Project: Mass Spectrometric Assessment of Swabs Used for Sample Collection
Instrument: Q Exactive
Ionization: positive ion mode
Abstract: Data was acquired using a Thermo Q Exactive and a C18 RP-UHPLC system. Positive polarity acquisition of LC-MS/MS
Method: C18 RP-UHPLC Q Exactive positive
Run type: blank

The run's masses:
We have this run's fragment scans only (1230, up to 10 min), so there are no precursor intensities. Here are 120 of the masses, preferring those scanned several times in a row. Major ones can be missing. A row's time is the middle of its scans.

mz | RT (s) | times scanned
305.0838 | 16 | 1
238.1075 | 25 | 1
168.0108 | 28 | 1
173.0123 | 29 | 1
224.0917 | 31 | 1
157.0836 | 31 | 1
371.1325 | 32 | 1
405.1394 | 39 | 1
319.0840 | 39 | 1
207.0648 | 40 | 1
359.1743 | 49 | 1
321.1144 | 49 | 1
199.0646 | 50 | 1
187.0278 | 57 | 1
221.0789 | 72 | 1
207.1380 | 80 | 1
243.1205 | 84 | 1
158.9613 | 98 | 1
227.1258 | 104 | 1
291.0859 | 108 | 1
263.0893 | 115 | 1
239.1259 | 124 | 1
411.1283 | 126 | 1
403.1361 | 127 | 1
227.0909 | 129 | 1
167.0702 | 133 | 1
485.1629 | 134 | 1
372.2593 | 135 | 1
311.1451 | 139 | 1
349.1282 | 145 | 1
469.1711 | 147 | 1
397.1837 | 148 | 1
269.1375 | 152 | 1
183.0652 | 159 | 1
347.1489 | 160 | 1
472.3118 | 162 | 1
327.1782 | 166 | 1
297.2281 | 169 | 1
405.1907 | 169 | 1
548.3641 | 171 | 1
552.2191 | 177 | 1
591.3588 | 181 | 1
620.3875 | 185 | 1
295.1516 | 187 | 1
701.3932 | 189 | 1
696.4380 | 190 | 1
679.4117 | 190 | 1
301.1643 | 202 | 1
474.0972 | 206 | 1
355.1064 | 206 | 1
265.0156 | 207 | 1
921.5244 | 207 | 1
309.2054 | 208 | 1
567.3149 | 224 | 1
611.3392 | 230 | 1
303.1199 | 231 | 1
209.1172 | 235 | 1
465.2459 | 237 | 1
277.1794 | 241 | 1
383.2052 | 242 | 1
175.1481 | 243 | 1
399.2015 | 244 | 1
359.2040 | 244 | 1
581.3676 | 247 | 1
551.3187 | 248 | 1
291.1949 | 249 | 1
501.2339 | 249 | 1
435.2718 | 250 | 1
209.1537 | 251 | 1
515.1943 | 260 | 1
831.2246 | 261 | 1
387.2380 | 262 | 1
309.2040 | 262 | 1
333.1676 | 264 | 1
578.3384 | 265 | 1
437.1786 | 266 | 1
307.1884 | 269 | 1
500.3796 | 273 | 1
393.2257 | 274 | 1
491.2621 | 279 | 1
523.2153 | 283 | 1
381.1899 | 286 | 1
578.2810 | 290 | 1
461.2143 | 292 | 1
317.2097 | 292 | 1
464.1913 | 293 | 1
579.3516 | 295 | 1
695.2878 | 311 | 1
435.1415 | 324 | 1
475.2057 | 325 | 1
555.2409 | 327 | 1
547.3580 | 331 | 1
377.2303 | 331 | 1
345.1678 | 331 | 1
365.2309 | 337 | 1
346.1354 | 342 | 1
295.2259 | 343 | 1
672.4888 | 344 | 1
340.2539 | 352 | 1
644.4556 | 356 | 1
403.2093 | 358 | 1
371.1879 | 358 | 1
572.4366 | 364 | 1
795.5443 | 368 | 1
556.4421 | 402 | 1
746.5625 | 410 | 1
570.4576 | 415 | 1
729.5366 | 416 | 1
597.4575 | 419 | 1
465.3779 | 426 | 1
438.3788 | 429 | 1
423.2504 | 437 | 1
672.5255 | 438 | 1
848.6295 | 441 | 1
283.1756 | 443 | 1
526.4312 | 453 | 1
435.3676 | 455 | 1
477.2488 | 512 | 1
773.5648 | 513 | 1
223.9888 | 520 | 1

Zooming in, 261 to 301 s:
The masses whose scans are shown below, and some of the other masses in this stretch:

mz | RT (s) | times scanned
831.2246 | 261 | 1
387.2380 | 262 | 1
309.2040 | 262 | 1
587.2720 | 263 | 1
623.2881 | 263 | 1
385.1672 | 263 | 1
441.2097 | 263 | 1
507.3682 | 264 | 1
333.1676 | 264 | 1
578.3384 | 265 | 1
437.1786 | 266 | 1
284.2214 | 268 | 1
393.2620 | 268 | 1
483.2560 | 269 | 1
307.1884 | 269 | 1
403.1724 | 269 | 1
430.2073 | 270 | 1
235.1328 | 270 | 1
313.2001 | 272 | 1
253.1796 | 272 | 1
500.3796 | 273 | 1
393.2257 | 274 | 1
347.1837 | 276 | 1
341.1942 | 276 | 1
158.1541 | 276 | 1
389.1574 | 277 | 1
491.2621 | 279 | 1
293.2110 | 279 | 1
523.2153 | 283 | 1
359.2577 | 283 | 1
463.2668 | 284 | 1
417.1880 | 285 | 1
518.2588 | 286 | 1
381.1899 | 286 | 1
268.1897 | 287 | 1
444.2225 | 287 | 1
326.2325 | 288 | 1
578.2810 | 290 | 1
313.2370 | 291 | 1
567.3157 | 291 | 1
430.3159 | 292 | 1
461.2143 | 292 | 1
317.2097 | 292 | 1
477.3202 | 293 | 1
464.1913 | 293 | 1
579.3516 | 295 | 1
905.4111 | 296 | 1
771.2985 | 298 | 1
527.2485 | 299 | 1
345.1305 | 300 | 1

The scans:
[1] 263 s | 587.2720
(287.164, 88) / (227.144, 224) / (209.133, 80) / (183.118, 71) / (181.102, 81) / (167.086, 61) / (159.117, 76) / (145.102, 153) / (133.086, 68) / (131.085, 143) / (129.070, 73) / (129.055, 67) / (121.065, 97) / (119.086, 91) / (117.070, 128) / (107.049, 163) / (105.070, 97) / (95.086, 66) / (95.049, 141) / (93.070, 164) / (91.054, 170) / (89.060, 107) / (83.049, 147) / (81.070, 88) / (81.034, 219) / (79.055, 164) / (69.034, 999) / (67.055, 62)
Likely formula C28H42O13 ([M+H]+, ion C28H43O13+).
Assigned peaks:
  67.055 C5H7+
  69.034 C4H5O+
  79.055 C6H7+
  81.034 C5H5O+
  81.070 C6H9+
  83.049 C5H7O+
  89.060 C4H9O2+
  91.054 C7H7+
  93.070 C7H9+
  95.049 C6H7O+
  95.086 C7H11+
  105.070 C8H9+
  107.049 C7H7O+
  117.070 C9H9+
  119.086 C9H11+
  121.065 C8H9O+
  129.055 C6H9O3+
  129.070 C10H9+
  131.085 C10H11+
  133.086 C6H13O3+
  145.102 C11H13+
  159.117 C12H15+
  167.086 C13H11+
  181.102 C14H13+
  183.118 C14H15+
  209.133 C16H17+
  227.144 C16H19O+
  287.164 C18H23O3+

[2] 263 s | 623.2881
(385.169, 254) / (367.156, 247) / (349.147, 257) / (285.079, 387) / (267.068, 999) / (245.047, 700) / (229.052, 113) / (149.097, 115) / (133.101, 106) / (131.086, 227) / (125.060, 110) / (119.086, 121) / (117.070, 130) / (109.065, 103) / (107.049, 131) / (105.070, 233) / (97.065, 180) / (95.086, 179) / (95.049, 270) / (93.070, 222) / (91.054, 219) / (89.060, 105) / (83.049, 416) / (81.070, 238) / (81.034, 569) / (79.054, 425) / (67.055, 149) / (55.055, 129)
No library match. Ranked ion formulas (unconfirmed): C32H47O10S+ 0.55. If right, neutral C32H46O10S, [M+H]+. Under C32H47O10S+: assigned product ions: 385.169 C19H29O6S+, 367.156 C19H27O5S+, 349.147 C19H25O4S+, 285.079 C13H17O5S+, 267.068 C13H15O4S+, 245.047 C10H13O5S+, 229.052 C10H13O4S+, 149.097 C10H13O+, 133.101 C10H13+, 131.086 C10H11+, 125.060 C7H9O2+, 119.086 C9H11+, 117.070 C9H9+, 109.065 C7H9O+, 107.049 C7H7O+, 105.070 C8H9+, 97.065 C6H9O+, 95.086 C7H11+, 95.049 C6H7O+, 93.070 C7H9+, 91.054 C7H7+, 89.060 C4H9O2+, 83.049 C5H7O+, 81.070 C6H9+, 81.034 C5H5O+, 79.054 C6H7+, 67.055 C5H7+, 55.055 C4H7+.

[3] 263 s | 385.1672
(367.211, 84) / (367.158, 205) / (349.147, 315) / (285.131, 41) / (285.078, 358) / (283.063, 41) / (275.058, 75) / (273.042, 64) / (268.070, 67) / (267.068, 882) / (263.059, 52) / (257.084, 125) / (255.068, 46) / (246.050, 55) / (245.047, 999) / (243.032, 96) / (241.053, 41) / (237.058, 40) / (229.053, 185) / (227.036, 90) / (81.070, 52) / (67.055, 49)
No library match. Ranked ion formulas (unconfirmed): C19H29O6S+ 0.38; C22H26ClN2O2+ 0.28. Neutral losses: H2O to 367.158, 2 H2O to 349.147. Small ions: 81.070 C6H9+.

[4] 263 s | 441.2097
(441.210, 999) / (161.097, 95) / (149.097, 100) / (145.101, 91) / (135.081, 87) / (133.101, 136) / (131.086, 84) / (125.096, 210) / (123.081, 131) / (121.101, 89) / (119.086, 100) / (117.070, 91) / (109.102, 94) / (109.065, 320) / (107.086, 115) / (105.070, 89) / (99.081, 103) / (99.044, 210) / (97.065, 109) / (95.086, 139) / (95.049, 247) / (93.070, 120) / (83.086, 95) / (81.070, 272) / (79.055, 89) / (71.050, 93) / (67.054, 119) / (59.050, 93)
Likely formula C20H34O9 ([M+Na]+, ion C20H34NaO9+). A better scan would help confirm this.
Assigned peaks:
  59.050 C3H7O+
  67.054 C5H7+
  71.050 C4H7O+
  79.055 C6H7+
  81.070 C6H9+
  83.086 C6H11+
  93.070 C7H9+
  95.049 C6H7O+
  95.086 C7H11+
  97.065 C6H9O+
  99.044 C5H7O2+
  99.081 C6H11O+
  105.070 C8H9+
  107.086 C8H11+
  109.065 C7H9O+
  109.102 C8H13+
  117.070 C9H9+
  119.086 C9H11+
  121.101 C9H13+
  123.081 C8H11O+
  125.096 C8H13O+
  131.086 C10H11+
  133.101 C10H13+
  135.081 C9H11O+
  145.101 C11H13+
  149.097 C10H13O+
  161.097 C11H13O+
  441.210 C20H34NaO9+ precursor

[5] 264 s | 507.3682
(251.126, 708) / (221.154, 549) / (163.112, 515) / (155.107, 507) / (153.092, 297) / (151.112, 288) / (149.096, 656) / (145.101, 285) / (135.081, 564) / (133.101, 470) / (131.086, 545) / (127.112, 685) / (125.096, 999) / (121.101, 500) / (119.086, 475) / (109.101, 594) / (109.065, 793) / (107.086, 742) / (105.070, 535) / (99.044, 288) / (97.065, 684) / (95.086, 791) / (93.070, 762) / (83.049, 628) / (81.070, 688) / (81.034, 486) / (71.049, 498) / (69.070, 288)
The ion is C30H51O6+. Likely class: Prenol lipids.
Assigned peaks:
  69.070 C5H9+
  71.049 C4H7O+
  81.034 C5H5O+
  81.070 C6H9+
  83.049 C5H7O+
  93.070 C7H9+
  95.086 C7H11+
  97.065 C6H9O+
  99.044 C5H7O2+
  105.070 C8H9+
  107.086 C8H11+
  109.065 C7H9O+
  109.101 C8H13+
  119.086 C9H11+
  121.101 C9H13+
  125.096 C8H13O+
  127.112 C8H15O+
  131.086 C10H11+
  133.101 C10H13+
  135.081 C9H11O+
  145.101 C11H13+
  149.096 C10H13O+
  151.112 C10H15O+
  153.092 C9H13O2+
  155.107 C9H15O2+
  163.112 C11H15O+
  221.154 C14H21O2+

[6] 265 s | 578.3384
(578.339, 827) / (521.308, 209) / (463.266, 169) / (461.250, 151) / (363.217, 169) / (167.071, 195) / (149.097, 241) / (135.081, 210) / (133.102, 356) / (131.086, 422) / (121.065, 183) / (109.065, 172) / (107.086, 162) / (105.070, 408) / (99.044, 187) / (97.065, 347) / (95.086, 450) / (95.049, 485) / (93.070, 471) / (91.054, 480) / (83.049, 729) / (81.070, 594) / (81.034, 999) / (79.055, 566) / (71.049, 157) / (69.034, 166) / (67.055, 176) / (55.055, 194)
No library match. Ranked ion formulas (unconfirmed): C24H52NO14+ 0.26; C35H49NO4P+ 0.09. Small ions: 149.097 C10H13O+, 135.081 C9H11O+, 133.102 C10H13+, 131.086 C10H11+, 109.065 C7H9O+, 107.086 C8H11+, 105.070 C8H9+, 99.044 C5H7O2+, 97.065 C6H9O+, 95.086 C7H11+, 95.049 C6H7O+, 93.070 C7H9+, 91.054 C7H7+, 83.049 C5H7O+, 81.070 C6H9+, 81.034 C5H5O+, 79.055 C6H7+, 71.049 C4H7O+, 69.034 C4H5O+, 67.055 C5H7+, 55.055 C4H7+.

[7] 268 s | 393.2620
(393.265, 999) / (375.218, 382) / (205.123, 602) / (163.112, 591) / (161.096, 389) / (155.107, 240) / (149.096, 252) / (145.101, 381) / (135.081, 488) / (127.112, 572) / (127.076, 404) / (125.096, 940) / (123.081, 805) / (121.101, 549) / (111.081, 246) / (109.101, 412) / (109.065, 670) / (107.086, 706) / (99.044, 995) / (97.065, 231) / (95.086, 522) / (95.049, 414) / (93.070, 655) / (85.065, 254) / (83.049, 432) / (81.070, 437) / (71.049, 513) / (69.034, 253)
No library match. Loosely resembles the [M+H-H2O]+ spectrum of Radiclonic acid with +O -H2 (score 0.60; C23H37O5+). Ranked ion formulas (unconfirmed): C23H37O5+ 0.50. Small ions: 163.112 C11H15O+, 155.107 C9H15O2+, 149.096 C10H13O+, 145.101 C11H13+, 135.081 C9H11O+, 127.112 C8H15O+, 127.076 C7H11O2+, 123.081 C8H11O+, 121.101 C9H13+, 111.081 C7H11O+, 109.101 C8H13+, 109.065 C7H9O+, 107.086 C8H11+, 99.044 C5H7O2+, 97.065 C6H9O+, 95.086 C7H11+, 95.049 C6H7O+, 93.070 C7H9+, 85.065 C5H9O+, 83.049 C5H7O+, 81.070 C6H9+, 71.049 C4H7O+, 69.034 C4H5O+.

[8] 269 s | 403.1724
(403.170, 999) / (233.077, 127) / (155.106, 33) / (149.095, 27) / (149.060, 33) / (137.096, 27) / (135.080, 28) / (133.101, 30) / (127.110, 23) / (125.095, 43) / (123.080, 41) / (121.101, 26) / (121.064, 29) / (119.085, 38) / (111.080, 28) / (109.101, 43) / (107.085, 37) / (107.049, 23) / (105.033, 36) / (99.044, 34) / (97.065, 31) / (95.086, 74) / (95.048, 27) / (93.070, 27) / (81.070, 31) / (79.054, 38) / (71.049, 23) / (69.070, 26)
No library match. Formula: undetermined. Small ions: 137.096 C9H13O+, 133.101 C10H13+, 121.101 C9H13+, 119.085 C9H11+, 109.101 C8H13+, 107.085 C8H11+, 97.065 C6H9O+, 95.086 C7H11+, 93.070 C7H9+, 81.070 C6H9+, 79.054 C6H7+, 71.049 C4H7O+, 69.070 C5H9+.

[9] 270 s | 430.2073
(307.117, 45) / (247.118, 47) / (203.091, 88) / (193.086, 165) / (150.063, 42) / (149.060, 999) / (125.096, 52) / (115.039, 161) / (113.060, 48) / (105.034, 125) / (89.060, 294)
Likely formula C20H28O9 ([M+NH4]+, ion C20H32NO9+). Likely class: Benzene and substituted derivatives.
Ranked candidates for C20H28O9 [M+NH4]+:
  11% O=C(CCCC(=O)OCCOCCOC(=O)c1ccccc1)OCCOCCO (in silico)
  89% other
Assigned peaks:
  89.060 C4H9O2+
  105.034 C7H5O+
  113.060 C6H9O2+
  115.039 C5H7O3+
  125.096 C8H13O+
  149.060 C9H9O2+
  193.086 C11H13O3+
  203.091 C9H15O5+
  247.118 C11H19O6+ (loss of C9H13NO3)

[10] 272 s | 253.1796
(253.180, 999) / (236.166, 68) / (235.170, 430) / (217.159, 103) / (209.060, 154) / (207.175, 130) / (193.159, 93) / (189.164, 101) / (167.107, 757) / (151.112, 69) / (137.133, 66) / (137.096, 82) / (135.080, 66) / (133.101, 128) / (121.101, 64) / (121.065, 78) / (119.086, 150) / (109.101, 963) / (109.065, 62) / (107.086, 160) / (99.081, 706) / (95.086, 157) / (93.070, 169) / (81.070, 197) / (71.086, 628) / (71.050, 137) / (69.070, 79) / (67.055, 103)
The ion is C15H25O3+.
Assigned peaks:
  67.055 C5H7+ (loss of C10H18O3)
  69.070 C5H9+ (loss of C10H16O3)
  71.050 C4H7O+ (loss of C11H18O2)
  71.086 C5H11+ (loss of C10H14O3)
  81.070 C6H9+ (loss of C9H16O3)
  93.070 C7H9+ (loss of C8H16O3)
  95.086 C7H11+ (loss of C8H14O3)
  99.081 C6H11O+ (loss of C9H14O2)
  107.086 C8H11+ (loss of C7H14O3)
  109.065 C7H9O+ (loss of C8H16O2)
  109.101 C8H13+ (loss of C7H12O3)
  119.086 C9H11+ (loss of C6H14O3)
  121.065 C8H9O+ (loss of C7H16O2)
  121.101 C9H13+ (loss of C6H12O3)
  133.101 C10H13+ (loss of C5H12O3)
  135.080 C9H11O+ (loss of C6H14O2)
  137.096 C9H13O+ (loss of C6H12O2)
  137.133 C10H17+ (loss of C5H8O3)
  151.112 C10H15O+ (loss of C5H10O2)
  167.107 C10H15O2+ (loss of C5H10O)
  189.164 C14H21+ (loss of CH2O2 + H2O)
  193.159 C13H21O+ (loss of C2H4O2)
  207.175 C14H23O+ (loss of CH2O2)
  217.159 C15H21O+ (loss of 2 H2O)
  235.170 C15H23O2+ (loss of H2O)
  253.180 C15H25O3+ precursor

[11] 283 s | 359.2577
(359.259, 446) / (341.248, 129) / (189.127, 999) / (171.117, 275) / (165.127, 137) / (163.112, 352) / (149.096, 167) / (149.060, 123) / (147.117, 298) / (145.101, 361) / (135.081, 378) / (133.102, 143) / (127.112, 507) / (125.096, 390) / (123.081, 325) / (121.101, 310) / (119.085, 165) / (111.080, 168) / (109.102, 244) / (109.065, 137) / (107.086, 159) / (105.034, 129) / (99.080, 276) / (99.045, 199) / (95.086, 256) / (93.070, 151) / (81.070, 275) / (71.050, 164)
Best ion formula, uncertain: C23H35O3+.
Assigned peaks:
  71.050 C4H7O+
  81.070 C6H9+
  93.070 C7H9+
  95.086 C7H11+
  99.045 C5H7O2+
  99.080 C6H11O+
  105.034 C7H5O+
  107.086 C8H11+
  109.065 C7H9O+
  109.102 C8H13+
  111.080 C7H11O+
  119.085 C9H11+
  121.101 C9H13+
  123.081 C8H11O+
  125.096 C8H13O+
  127.112 C8H15O+
  133.102 C10H13+
  135.081 C9H11O+
  145.101 C11H13+
  147.117 C11H15+
  149.060 C9H9O2+
  149.096 C10H13O+
  163.112 C11H15O+ (loss of C12H20O2)
  165.127 C11H17O+ (loss of C12H18O2)
  171.117 C13H15+ (loss of C10H20O3)
  189.127 C13H17O+ (loss of C10H18O2)
  341.248 C23H33O2+ (loss of H2O)
  359.259 C23H35O3+ precursor

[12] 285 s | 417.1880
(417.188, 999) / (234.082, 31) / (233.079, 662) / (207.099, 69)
Likely formula C21H30O7 ([M+Na]+, ion C21H30NaO7+).
Assigned peaks:
  207.099 C10H16NaO3+
  233.079 C11H14NaO4+ (loss of C10H16O3)
  417.188 C21H30NaO7+ precursor

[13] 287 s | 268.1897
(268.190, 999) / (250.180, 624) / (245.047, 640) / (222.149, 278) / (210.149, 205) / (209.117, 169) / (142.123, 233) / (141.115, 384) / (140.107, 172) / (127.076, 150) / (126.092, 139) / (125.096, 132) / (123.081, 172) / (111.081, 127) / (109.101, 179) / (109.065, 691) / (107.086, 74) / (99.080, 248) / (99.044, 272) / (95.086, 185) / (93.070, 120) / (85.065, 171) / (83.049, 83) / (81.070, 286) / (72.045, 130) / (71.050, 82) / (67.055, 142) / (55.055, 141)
The ion is C15H26NO3+.
Assigned peaks:
  55.055 C4H7+
  67.055 C5H7+
  71.050 C4H7O+ (loss of C11H19NO2)
  72.045 C3H6NO+ (loss of C12H20O2)
  81.070 C6H9+ (loss of C9H17NO3)
  83.049 C5H7O+ (loss of C10H19NO2)
  85.065 C5H9O+ (loss of C10H17NO2)
  93.070 C7H9+ (loss of C8H17NO3)
  95.086 C7H11+ (loss of C8H15NO3)
  99.044 C5H7O2+ (loss of C10H19NO)
  99.080 C6H11O+ (loss of C9H15NO2)
  107.086 C8H11+ (loss of C7H15NO3)
  109.065 C7H9O+ (loss of C8H17NO2)
  109.101 C8H13+ (loss of C7H13NO3)
  111.081 C7H11O+ (loss of C8H15NO2)
  123.081 C8H11O+ (loss of C7H15NO2)
  125.096 C8H13O+ (loss of C7H13NO2)
  126.092 C7H12NO+ (loss of C8H14O2)
  127.076 C7H11O2+ (loss of C8H15NO)
  140.107 C8H14NO+ (loss of C7H12O2)
  142.123 C8H16NO+ (loss of C7H10O2)
  209.117 C12H17O3+ (loss of C3H9N)
  210.149 C12H20NO2+ (loss of C3H6O)
  222.149 C13H20NO2+ (loss of C2H6O)
  250.180 C15H24NO2+ (loss of H2O)
  268.190 C15H26NO3+ precursor

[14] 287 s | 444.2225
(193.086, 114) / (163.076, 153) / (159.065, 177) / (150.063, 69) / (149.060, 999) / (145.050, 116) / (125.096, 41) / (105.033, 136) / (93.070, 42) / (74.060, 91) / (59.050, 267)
Likely formula C21H30O9 ([M+NH4]+, ion C21H34NO9+). Likely class: Benzene and substituted derivatives.
Assigned peaks:
  59.050 C3H7O+
  93.070 C7H9+
  105.033 C7H5O+
  125.096 C8H13O+
  145.050 C6H9O4+
  149.060 C9H9O2+
  159.065 C7H11O4+
  163.076 C10H11O2+
  193.086 C11H13O3+

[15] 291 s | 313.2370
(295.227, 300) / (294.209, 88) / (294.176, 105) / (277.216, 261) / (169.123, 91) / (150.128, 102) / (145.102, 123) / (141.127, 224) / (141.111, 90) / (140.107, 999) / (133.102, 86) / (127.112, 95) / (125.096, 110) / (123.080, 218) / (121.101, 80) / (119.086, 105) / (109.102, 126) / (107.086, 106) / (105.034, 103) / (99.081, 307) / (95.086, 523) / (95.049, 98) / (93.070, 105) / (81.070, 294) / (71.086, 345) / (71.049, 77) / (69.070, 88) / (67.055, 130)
Likely formula C18H32O4 ([M+H]+, ion C18H33O4+).
Assigned peaks:
  67.055 C5H7+
  69.070 C5H9+
  71.049 C4H7O+
  71.086 C5H11+
  81.070 C6H9+
  93.070 C7H9+
  95.049 C6H7O+
  95.086 C7H11+
  99.081 C6H11O+
  105.034 C7H5O+
  107.086 C8H11+
  109.102 C8H13+
  119.086 C9H11+
  121.101 C9H13+ (loss of C9H20O4)
  123.080 C8H11O+ (loss of C10H22O3)
  125.096 C8H13O+ (loss of C10H20O3)
  127.112 C8H15O+ (loss of C10H18O3)
  133.102 C10H13+
  141.127 C9H17O+ (loss of C9H16O3)
  145.102 C11H13+
  169.123 C10H17O2+ (loss of C8H16O2)
  277.216 C18H29O2+ (loss of 2 H2O)
  295.227 C18H31O3+ (loss of H2O)

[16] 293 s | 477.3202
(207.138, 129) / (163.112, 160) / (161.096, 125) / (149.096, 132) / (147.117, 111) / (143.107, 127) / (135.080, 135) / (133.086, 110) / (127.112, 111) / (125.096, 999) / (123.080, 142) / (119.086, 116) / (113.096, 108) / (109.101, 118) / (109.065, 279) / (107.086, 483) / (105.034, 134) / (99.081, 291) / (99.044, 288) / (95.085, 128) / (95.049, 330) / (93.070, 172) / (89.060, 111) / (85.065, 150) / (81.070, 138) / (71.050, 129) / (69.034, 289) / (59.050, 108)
The ion is C28H45O6+.
Assigned peaks:
  59.050 C3H7O+
  69.034 C4H5O+
  71.050 C4H7O+
  81.070 C6H9+
  85.065 C5H9O+
  93.070 C7H9+
  95.049 C6H7O+
  95.085 C7H11+
  99.044 C5H7O2+
  99.081 C6H11O+
  105.034 C7H5O+
  107.086 C8H11+
  109.065 C7H9O+
  109.101 C8H13+
  113.096 C7H13O+
  119.086 C9H11+
  123.080 C8H11O+
  125.096 C8H13O+
  127.112 C8H15O+
  135.080 C9H11O+
  143.107 C8H15O2+
  147.117 C11H15+
  149.096 C10H13O+
  161.096 C11H13O+
  163.112 C11H15O+
  207.138 C13H19O2+

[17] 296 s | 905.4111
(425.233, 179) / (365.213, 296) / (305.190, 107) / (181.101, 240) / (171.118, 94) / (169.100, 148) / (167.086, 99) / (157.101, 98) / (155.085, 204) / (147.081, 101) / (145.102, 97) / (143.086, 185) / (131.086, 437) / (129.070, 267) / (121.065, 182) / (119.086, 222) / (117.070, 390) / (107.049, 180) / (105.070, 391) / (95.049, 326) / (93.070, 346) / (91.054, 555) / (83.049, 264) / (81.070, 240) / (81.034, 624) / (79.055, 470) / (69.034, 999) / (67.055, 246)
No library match. Formula: undetermined. Small ions: 157.101 C12H13+, 155.085 C12H11+, 145.102 C11H13+, 143.086 C11H11+, 131.086 C10H11+, 129.070 C10H9+, 121.065 C8H9O+, 119.086 C9H11+, 117.070 C9H9+, 107.049 C7H7O+, 105.070 C8H9+, 95.049 C6H7O+, 93.070 C7H9+, 91.054 C7H7+, 83.049 C5H7O+, 81.070 C6H9+, 81.034 C5H5O+, 79.055 C6H7+, 69.034 C4H5O+, 67.055 C5H7+.

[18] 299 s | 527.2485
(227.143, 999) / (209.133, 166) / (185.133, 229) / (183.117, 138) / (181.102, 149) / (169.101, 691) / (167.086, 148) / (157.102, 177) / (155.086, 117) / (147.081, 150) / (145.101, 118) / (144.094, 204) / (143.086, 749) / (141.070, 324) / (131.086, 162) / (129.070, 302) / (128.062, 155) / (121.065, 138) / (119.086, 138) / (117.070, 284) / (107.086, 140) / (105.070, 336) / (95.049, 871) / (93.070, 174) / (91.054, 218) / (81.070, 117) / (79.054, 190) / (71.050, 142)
The ion is C26H39O11+.
Assigned peaks:
  71.050 C4H7O+
  79.054 C6H7+
  81.070 C6H9+
  91.054 C7H7+
  93.070 C7H9+
  95.049 C6H7O+
  105.070 C8H9+
  107.086 C8H11+
  117.070 C9H9+
  119.086 C9H11+
  121.065 C8H9O+
  128.062 C10H8+•
  129.070 C10H9+
  131.086 C10H11+
  141.070 C11H9+
  143.086 C11H11+
  144.094 C11H12+•
  145.101 C11H13+
  147.081 C10H11O+
  155.086 C12H11+
  157.102 C12H13+
  167.086 C13H11+
  169.101 C13H13+
  181.102 C14H13+
  183.117 C14H15+
  185.133 C14H17+
  209.133 C16H17+
  227.143 C16H19O+

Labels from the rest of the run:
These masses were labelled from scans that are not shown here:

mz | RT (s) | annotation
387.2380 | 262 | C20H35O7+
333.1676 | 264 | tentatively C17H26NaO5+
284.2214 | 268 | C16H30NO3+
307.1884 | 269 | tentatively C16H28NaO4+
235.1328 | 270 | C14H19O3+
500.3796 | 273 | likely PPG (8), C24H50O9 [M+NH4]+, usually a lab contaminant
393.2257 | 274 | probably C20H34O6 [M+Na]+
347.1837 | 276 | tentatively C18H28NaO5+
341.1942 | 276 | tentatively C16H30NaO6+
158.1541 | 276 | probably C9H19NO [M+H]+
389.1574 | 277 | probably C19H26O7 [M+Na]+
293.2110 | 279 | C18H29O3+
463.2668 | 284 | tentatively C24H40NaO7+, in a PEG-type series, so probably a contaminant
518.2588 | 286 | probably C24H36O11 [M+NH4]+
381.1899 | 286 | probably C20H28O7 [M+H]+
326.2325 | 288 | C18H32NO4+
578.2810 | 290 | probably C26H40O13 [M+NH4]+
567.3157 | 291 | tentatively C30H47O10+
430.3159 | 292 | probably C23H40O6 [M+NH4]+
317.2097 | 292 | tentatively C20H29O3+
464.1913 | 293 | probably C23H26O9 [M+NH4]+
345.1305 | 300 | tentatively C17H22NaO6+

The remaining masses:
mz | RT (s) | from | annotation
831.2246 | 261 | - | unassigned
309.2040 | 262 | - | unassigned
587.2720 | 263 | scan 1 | probably C28H42O13 [M+H]+
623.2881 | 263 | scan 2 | unassigned
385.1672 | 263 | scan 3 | unassigned
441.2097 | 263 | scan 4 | probably C20H34O9 [M+Na]+
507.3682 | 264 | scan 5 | C30H51O6+
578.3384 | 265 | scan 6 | unassigned
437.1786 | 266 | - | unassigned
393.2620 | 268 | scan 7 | unassigned
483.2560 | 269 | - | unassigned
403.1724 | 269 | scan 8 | unassigned
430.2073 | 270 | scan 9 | probably C20H28O9 [M+NH4]+
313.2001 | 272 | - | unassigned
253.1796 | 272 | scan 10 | C15H25O3+
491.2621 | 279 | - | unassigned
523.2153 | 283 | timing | probably [M+Na]+ of the molecule that gives 518.2588 (C24H36O11)
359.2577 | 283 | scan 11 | tentatively C23H35O3+
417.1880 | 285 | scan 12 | probably C21H30O7 [M+Na]+
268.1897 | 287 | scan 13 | C15H26NO3+
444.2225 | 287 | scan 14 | probably C21H30O9 [M+NH4]+
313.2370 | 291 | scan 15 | probably C18H32O4 [M+H]+
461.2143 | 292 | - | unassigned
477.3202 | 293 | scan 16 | C28H45O6+
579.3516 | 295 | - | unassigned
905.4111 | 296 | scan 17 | unassigned
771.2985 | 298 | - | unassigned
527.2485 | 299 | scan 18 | C26H39O11+

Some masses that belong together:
- At 286 s, 2 masses probably come from one molecule, C24H36O11: 518.2588 [M+NH4]+ and 523.2153 [M+Na]+.